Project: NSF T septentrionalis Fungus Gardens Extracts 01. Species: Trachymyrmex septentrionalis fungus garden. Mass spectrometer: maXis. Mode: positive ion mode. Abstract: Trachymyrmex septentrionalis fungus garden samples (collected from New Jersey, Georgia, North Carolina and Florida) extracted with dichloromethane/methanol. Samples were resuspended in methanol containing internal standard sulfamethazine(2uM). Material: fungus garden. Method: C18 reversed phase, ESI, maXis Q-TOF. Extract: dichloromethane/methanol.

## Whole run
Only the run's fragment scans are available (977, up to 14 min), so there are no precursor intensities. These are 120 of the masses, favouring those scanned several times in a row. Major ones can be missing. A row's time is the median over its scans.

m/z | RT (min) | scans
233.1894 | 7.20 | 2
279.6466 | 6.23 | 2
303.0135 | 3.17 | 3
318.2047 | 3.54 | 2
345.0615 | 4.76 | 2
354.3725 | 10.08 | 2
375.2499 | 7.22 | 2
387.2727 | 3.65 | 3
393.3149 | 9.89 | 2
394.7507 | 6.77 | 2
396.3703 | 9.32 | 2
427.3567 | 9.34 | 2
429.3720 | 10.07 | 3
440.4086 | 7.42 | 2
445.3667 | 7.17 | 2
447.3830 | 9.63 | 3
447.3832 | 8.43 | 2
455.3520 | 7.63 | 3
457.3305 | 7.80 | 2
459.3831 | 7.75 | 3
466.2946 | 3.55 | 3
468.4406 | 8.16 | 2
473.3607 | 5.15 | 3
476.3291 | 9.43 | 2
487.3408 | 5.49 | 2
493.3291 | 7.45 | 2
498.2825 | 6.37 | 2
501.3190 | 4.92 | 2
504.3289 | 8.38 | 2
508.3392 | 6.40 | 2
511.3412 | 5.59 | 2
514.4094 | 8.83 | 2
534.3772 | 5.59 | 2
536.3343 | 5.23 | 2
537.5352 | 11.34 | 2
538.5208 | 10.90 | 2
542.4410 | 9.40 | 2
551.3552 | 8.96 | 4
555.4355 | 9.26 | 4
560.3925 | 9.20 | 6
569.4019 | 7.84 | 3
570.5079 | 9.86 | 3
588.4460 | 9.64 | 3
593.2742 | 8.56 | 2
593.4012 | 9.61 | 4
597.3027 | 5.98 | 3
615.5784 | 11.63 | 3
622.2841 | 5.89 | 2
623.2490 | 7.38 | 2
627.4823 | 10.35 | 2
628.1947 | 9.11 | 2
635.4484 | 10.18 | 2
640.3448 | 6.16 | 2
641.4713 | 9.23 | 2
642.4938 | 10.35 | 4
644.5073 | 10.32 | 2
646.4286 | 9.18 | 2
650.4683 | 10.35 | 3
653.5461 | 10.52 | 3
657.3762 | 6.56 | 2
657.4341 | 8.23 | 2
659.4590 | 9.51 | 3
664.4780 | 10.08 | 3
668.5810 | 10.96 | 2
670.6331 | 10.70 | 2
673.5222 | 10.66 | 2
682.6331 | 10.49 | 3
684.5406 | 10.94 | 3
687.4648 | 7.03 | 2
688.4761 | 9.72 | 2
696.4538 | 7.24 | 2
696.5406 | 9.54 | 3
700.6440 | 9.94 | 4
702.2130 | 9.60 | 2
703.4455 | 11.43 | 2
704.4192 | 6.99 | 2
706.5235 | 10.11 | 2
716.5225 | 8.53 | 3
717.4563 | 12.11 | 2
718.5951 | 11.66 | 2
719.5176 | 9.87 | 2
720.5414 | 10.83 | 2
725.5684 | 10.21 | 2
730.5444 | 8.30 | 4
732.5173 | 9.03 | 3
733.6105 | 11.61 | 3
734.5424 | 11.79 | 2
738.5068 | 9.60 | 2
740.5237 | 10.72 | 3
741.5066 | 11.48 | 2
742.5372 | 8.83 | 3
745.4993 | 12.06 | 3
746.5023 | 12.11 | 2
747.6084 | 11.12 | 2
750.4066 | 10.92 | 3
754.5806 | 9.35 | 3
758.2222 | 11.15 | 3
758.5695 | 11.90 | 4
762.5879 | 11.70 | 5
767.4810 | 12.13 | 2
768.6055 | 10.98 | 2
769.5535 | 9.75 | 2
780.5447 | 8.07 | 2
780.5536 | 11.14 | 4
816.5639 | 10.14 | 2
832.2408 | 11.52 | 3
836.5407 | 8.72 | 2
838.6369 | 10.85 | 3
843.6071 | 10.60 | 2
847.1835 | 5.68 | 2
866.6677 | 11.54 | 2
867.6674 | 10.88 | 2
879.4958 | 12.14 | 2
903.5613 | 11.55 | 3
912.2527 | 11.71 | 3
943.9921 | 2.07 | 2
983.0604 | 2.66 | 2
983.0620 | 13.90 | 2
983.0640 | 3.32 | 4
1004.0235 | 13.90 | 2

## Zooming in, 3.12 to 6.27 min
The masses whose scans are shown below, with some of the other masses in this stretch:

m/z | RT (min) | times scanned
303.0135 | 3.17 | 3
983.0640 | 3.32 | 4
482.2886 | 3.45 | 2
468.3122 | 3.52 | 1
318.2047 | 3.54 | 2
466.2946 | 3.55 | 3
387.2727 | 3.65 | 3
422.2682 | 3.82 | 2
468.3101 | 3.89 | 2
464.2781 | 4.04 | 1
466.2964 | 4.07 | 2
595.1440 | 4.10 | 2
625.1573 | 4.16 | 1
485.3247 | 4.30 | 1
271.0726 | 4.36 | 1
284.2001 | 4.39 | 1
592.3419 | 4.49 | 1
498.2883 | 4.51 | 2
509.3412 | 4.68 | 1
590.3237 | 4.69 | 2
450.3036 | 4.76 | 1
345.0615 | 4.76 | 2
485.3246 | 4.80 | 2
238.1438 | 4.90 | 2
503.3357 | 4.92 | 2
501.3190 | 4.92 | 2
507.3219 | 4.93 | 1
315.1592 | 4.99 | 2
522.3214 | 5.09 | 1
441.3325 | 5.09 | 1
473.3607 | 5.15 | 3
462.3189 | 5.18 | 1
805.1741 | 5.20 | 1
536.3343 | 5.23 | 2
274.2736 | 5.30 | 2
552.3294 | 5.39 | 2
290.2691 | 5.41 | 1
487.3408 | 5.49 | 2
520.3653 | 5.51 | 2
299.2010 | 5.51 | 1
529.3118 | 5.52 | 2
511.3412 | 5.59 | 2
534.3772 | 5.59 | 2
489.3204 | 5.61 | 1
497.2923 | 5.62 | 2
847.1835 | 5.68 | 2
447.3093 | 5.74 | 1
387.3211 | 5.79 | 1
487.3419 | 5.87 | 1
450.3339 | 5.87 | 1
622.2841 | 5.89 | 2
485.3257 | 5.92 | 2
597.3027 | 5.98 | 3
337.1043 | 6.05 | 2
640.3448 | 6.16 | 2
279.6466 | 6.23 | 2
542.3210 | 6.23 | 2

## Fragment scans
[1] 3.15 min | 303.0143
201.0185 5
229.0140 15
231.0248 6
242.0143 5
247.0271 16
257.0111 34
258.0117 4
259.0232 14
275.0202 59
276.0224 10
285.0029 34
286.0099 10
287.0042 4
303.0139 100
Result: Composition C14H7O8+; not identified further. A better scan would help confirm this.

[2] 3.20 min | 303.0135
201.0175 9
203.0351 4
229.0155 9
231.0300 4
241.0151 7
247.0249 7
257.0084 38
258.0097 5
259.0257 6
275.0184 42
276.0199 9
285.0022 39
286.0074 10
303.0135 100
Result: Tentatively Ellagic acid, O=c1oc2c(O)c(O)cc3c(=O)oc4c(O)c(O)cc1c4c23 (C14H6O8, [M+H]+). A better scan would help confirm this. (p = 0.52).
Fragment ions: 275.0184 = C13H7O7+ (CO lost) | 303.0135 = C14H7O8+ precursor
Ranked candidates for C14H6O8 [M+H]+: Ellagic acid, O=c1oc2c(O)c(O)cc3c(=O)oc4c(O)c(O)cc1c4c23, p=0.52 | something else, p=0.48

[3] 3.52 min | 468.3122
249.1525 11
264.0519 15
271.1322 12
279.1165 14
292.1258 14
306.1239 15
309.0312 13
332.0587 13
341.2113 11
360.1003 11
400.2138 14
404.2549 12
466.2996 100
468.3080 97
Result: Tentative composition C29H42NO4+. A better scan would help confirm this.

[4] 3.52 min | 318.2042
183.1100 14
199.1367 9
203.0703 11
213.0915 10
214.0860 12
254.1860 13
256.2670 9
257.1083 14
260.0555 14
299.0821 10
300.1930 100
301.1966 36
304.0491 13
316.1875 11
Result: Composition C19H28NO3+; not identified further. A better scan would help confirm this. Some main peaks are unassigned, so the spectrum may be mixed.

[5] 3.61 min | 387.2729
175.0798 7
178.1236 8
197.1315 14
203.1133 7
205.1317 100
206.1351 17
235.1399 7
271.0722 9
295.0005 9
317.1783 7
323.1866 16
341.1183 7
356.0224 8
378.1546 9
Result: Composition C20H36N4NaO2+; not identified further. A better scan would help confirm this. (p = 0.96).
Fragment ions: 197.1315 = C15H17+ | 205.1317 = C10H18N2NaO+

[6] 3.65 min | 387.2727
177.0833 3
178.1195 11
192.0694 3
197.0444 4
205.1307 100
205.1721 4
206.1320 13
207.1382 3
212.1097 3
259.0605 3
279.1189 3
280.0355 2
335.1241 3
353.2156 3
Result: Tentative composition C20H36N4NaO2+. A better scan would help confirm this. (p = 0.76).
Fragment ions: 178.1195 = C9H17NNaO+ | 205.1307 = C10H18N2NaO+

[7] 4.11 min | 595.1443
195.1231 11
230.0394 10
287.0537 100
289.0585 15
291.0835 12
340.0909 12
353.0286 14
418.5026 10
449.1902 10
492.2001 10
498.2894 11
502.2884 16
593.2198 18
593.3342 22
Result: Tentative composition C30H27O13+.

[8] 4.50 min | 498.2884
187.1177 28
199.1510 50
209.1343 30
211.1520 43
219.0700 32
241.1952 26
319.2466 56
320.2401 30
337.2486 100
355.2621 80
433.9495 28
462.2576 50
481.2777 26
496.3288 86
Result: Tentative composition C26H44NO6S+.

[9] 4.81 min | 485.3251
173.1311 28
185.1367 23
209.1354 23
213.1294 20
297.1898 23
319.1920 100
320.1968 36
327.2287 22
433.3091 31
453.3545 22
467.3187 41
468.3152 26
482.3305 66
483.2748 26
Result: Tentative composition C30H45O5+. Some main peaks are unassigned, so the spectrum may be mixed.

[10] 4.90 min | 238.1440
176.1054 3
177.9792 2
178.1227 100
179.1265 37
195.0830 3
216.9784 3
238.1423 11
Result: Tentative composition C13H20NO3+. (p = 0.57).
Fragment ions: 178.1227 = C11H16NO+ (C2H4O2 lost) | 238.1423 = C13H20NO3+ precursor

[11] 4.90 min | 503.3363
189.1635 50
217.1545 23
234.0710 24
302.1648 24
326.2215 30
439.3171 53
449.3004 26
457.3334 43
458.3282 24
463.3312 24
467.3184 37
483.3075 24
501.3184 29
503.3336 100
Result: Composition C30H47O6+; not identified further. A better scan would help confirm this.

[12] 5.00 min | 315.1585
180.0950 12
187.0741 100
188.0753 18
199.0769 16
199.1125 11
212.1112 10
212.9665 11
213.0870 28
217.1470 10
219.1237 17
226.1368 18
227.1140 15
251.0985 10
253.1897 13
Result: Tentative composition C19H23O4+.

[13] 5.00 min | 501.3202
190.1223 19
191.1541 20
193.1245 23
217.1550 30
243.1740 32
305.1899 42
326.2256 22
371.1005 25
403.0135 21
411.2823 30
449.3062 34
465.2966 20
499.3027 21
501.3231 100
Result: Composition C30H45O6+; not identified further. A better scan would help confirm this. Some main peaks are unassigned, so the spectrum may be mixed.

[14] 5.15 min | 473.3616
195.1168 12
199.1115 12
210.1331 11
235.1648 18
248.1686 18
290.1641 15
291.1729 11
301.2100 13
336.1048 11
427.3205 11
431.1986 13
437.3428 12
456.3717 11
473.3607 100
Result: Tentative composition C30H49O4+. Some main peaks are unassigned, so the spectrum may be mixed.

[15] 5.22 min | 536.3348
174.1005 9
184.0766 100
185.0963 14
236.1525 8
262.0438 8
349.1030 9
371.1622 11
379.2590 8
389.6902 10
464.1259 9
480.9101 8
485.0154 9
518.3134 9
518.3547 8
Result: Tentative composition C26H51NO8P+.

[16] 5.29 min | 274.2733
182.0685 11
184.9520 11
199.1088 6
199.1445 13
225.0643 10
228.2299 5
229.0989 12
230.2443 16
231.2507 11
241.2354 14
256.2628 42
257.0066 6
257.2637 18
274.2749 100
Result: Tentative composition C16H36NO2+.

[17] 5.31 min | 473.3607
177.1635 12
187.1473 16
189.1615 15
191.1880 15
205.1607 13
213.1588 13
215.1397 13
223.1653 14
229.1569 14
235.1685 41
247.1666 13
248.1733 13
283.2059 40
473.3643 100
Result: Tentative composition C30H49O4+.

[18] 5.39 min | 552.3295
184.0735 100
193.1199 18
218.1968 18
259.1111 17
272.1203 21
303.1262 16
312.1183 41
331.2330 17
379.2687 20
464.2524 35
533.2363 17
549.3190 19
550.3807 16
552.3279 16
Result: Tentative composition C26H51NO9P+. A better scan would help confirm this.

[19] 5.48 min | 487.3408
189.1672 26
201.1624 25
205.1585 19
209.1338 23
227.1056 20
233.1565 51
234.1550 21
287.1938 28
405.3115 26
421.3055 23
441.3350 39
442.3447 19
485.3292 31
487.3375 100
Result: Losses from the precursor: CH2O2 to 441.3350.

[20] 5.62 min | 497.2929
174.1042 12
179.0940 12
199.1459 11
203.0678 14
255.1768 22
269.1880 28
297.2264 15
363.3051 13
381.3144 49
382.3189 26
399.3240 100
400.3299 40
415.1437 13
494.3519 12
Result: Tentative composition C27H45O6S+.

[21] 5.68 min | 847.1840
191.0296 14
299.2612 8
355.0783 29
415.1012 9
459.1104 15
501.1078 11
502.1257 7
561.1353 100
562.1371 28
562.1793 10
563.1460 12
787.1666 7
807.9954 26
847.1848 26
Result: Tentative composition C43H36NaO17+. (p = 0.57).
Fragment ions: 355.0783 = C17H16NaO7+ | 787.1666 = C43H31O15+ | 847.1848 = C43H36NaO17+ precursor
Ranked candidates for C43H36O17 [M+Na]+: CC(=O)OC1C(COC(=O)C=Cc2ccc(O)cc2)OC(Oc2c(-c3ccc(O)cc3)oc3cc(O)cc(O)c3c2=O)C(OC(=O)C=Cc2ccc(O)cc2)C1OC(C)=O, p=0.29 | CC(=O)OC1C(Oc2c(-c3ccc(O)cc3)oc3cc(O)cc(O)c3c2=O)OC(COC(=O)C=Cc2ccc(O)cc2)C(OC(=O)C=Cc2ccc(O)cc2)C1OC(C)=O, p=0.04 | something else, p=0.67

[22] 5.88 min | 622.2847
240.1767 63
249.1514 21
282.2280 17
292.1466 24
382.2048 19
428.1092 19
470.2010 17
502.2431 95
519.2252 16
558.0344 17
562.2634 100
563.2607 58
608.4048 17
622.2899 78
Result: Losses from the precursor: C2H4O2 to 562.2634.

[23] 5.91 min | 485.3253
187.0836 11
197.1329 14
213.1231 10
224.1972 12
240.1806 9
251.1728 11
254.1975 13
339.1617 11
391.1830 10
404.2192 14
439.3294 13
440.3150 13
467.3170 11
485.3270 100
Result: Composition C30H45O5+; not identified further. A better scan would help confirm this.

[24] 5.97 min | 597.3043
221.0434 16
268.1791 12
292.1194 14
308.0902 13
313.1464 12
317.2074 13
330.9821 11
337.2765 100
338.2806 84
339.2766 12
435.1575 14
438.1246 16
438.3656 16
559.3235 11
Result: Tentative composition C27H50O12P+. A better scan would help confirm this.

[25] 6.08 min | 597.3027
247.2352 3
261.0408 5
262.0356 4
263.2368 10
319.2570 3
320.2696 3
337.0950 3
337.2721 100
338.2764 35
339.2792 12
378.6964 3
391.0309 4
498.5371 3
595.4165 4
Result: Tentatively the lipid LPI 18:2 (C27H49O12P, [M+H]+). (p = 0.58).
Fragment ions: 263.2368 = C18H31O+ | 337.2721 = C21H37O3+

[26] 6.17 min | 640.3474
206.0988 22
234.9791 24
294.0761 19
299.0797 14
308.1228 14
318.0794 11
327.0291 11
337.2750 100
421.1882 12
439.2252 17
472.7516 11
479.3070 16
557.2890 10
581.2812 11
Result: Tentative composition C29H55NO12P+. A better scan would help confirm this. (p = 0.80).
Fragment ions: 294.0761 = C17H12NO4+ | 299.0797 = C16H13NO5+• | 337.2750 = C21H37O3+ | 557.2890 = C28H46O9P+
Ranked candidates for C29H54NO12P [M+H]+: CCCCCC=CCC=CCCCCCCCC(=O)OCC(O)COP(=O)(O)OCCNCC1(O)OCC(O)C(O)C1O, p=0.11 | Hexosyl LPE 18:2, CCCCCC=CCC=CCCCCCCCC(=O)OC(CO)COP(=O)(O)OCCNC1OC(CO)C(O)C(O)C1O, p=0.10 | CCCCCC=CCC=CCCCCCCCC(=O)OC(CO)COP(=O)(O)OCCNCC1(O)OCC(O)C(O)C1O, p=0.07 | something else, p=0.72

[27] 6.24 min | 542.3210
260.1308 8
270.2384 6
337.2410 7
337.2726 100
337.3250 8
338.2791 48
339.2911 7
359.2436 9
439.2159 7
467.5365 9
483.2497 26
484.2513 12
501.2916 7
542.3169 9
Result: Tentatively the lipid LPC 18:2 (C26H50NO7P, [M+Na]+). (p = 0.52).
Fragment ions: 483.2497 = C23H41NaO7P+ (C3H9N lost) | 542.3169 = C26H50NNaO7P+ precursor

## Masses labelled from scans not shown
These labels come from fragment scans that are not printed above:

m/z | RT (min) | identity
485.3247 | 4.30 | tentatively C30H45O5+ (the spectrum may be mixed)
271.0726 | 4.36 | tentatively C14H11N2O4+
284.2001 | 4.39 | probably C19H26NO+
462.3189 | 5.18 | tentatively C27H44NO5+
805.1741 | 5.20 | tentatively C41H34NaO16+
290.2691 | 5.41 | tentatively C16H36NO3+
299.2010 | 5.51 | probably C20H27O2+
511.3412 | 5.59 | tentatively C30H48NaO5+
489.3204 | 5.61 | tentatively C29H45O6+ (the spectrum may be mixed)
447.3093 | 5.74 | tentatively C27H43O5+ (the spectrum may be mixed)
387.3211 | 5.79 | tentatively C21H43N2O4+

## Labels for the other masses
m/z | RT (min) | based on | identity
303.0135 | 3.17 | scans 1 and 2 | tentatively Ellagic acid, C14H6O8 [M+H]+
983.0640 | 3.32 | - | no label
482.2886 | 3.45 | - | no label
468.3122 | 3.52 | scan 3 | tentatively C29H42NO4+
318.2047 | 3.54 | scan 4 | probably C19H28NO3+ (the spectrum may be mixed)
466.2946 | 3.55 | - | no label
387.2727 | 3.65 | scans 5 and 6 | probably C20H36N4NaO2+
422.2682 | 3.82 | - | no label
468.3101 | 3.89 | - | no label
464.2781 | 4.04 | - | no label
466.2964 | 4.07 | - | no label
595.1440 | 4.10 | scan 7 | tentatively C30H27O13+
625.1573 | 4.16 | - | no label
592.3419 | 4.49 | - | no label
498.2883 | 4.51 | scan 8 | tentatively C26H44NO6S+
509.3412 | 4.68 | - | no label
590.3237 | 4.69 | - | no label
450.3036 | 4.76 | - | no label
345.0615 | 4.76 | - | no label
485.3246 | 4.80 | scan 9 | tentatively C30H45O5+ (the spectrum may be mixed)
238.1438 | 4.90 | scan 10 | tentatively C13H20NO3+
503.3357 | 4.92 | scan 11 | probably C30H47O6+
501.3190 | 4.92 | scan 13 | probably C30H45O6+ (the spectrum may be mixed)
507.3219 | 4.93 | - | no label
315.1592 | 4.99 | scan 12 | tentatively C19H23O4+
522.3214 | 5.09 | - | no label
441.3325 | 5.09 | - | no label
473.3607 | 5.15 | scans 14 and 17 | tentatively C30H49O4+ (the spectrum may be mixed)
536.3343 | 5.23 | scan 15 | tentatively C26H51NO8P+
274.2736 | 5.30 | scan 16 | tentatively C16H36NO2+
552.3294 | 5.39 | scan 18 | tentatively C26H51NO9P+
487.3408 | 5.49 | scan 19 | no label
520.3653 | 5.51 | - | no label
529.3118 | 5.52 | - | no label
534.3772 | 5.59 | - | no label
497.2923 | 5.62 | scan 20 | tentatively C27H45O6S+
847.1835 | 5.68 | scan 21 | tentatively C43H36NaO17+
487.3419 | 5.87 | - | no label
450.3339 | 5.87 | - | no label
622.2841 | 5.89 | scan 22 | no label
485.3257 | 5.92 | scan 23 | probably C30H45O5+
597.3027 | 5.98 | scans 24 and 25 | tentatively LPI 18:2, C27H49O12P [M+H]+
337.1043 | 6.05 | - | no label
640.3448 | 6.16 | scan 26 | tentatively C29H55NO12P+
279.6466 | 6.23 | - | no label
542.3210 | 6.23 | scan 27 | tentatively LPC 18:2, C26H50NO7P [M+Na]+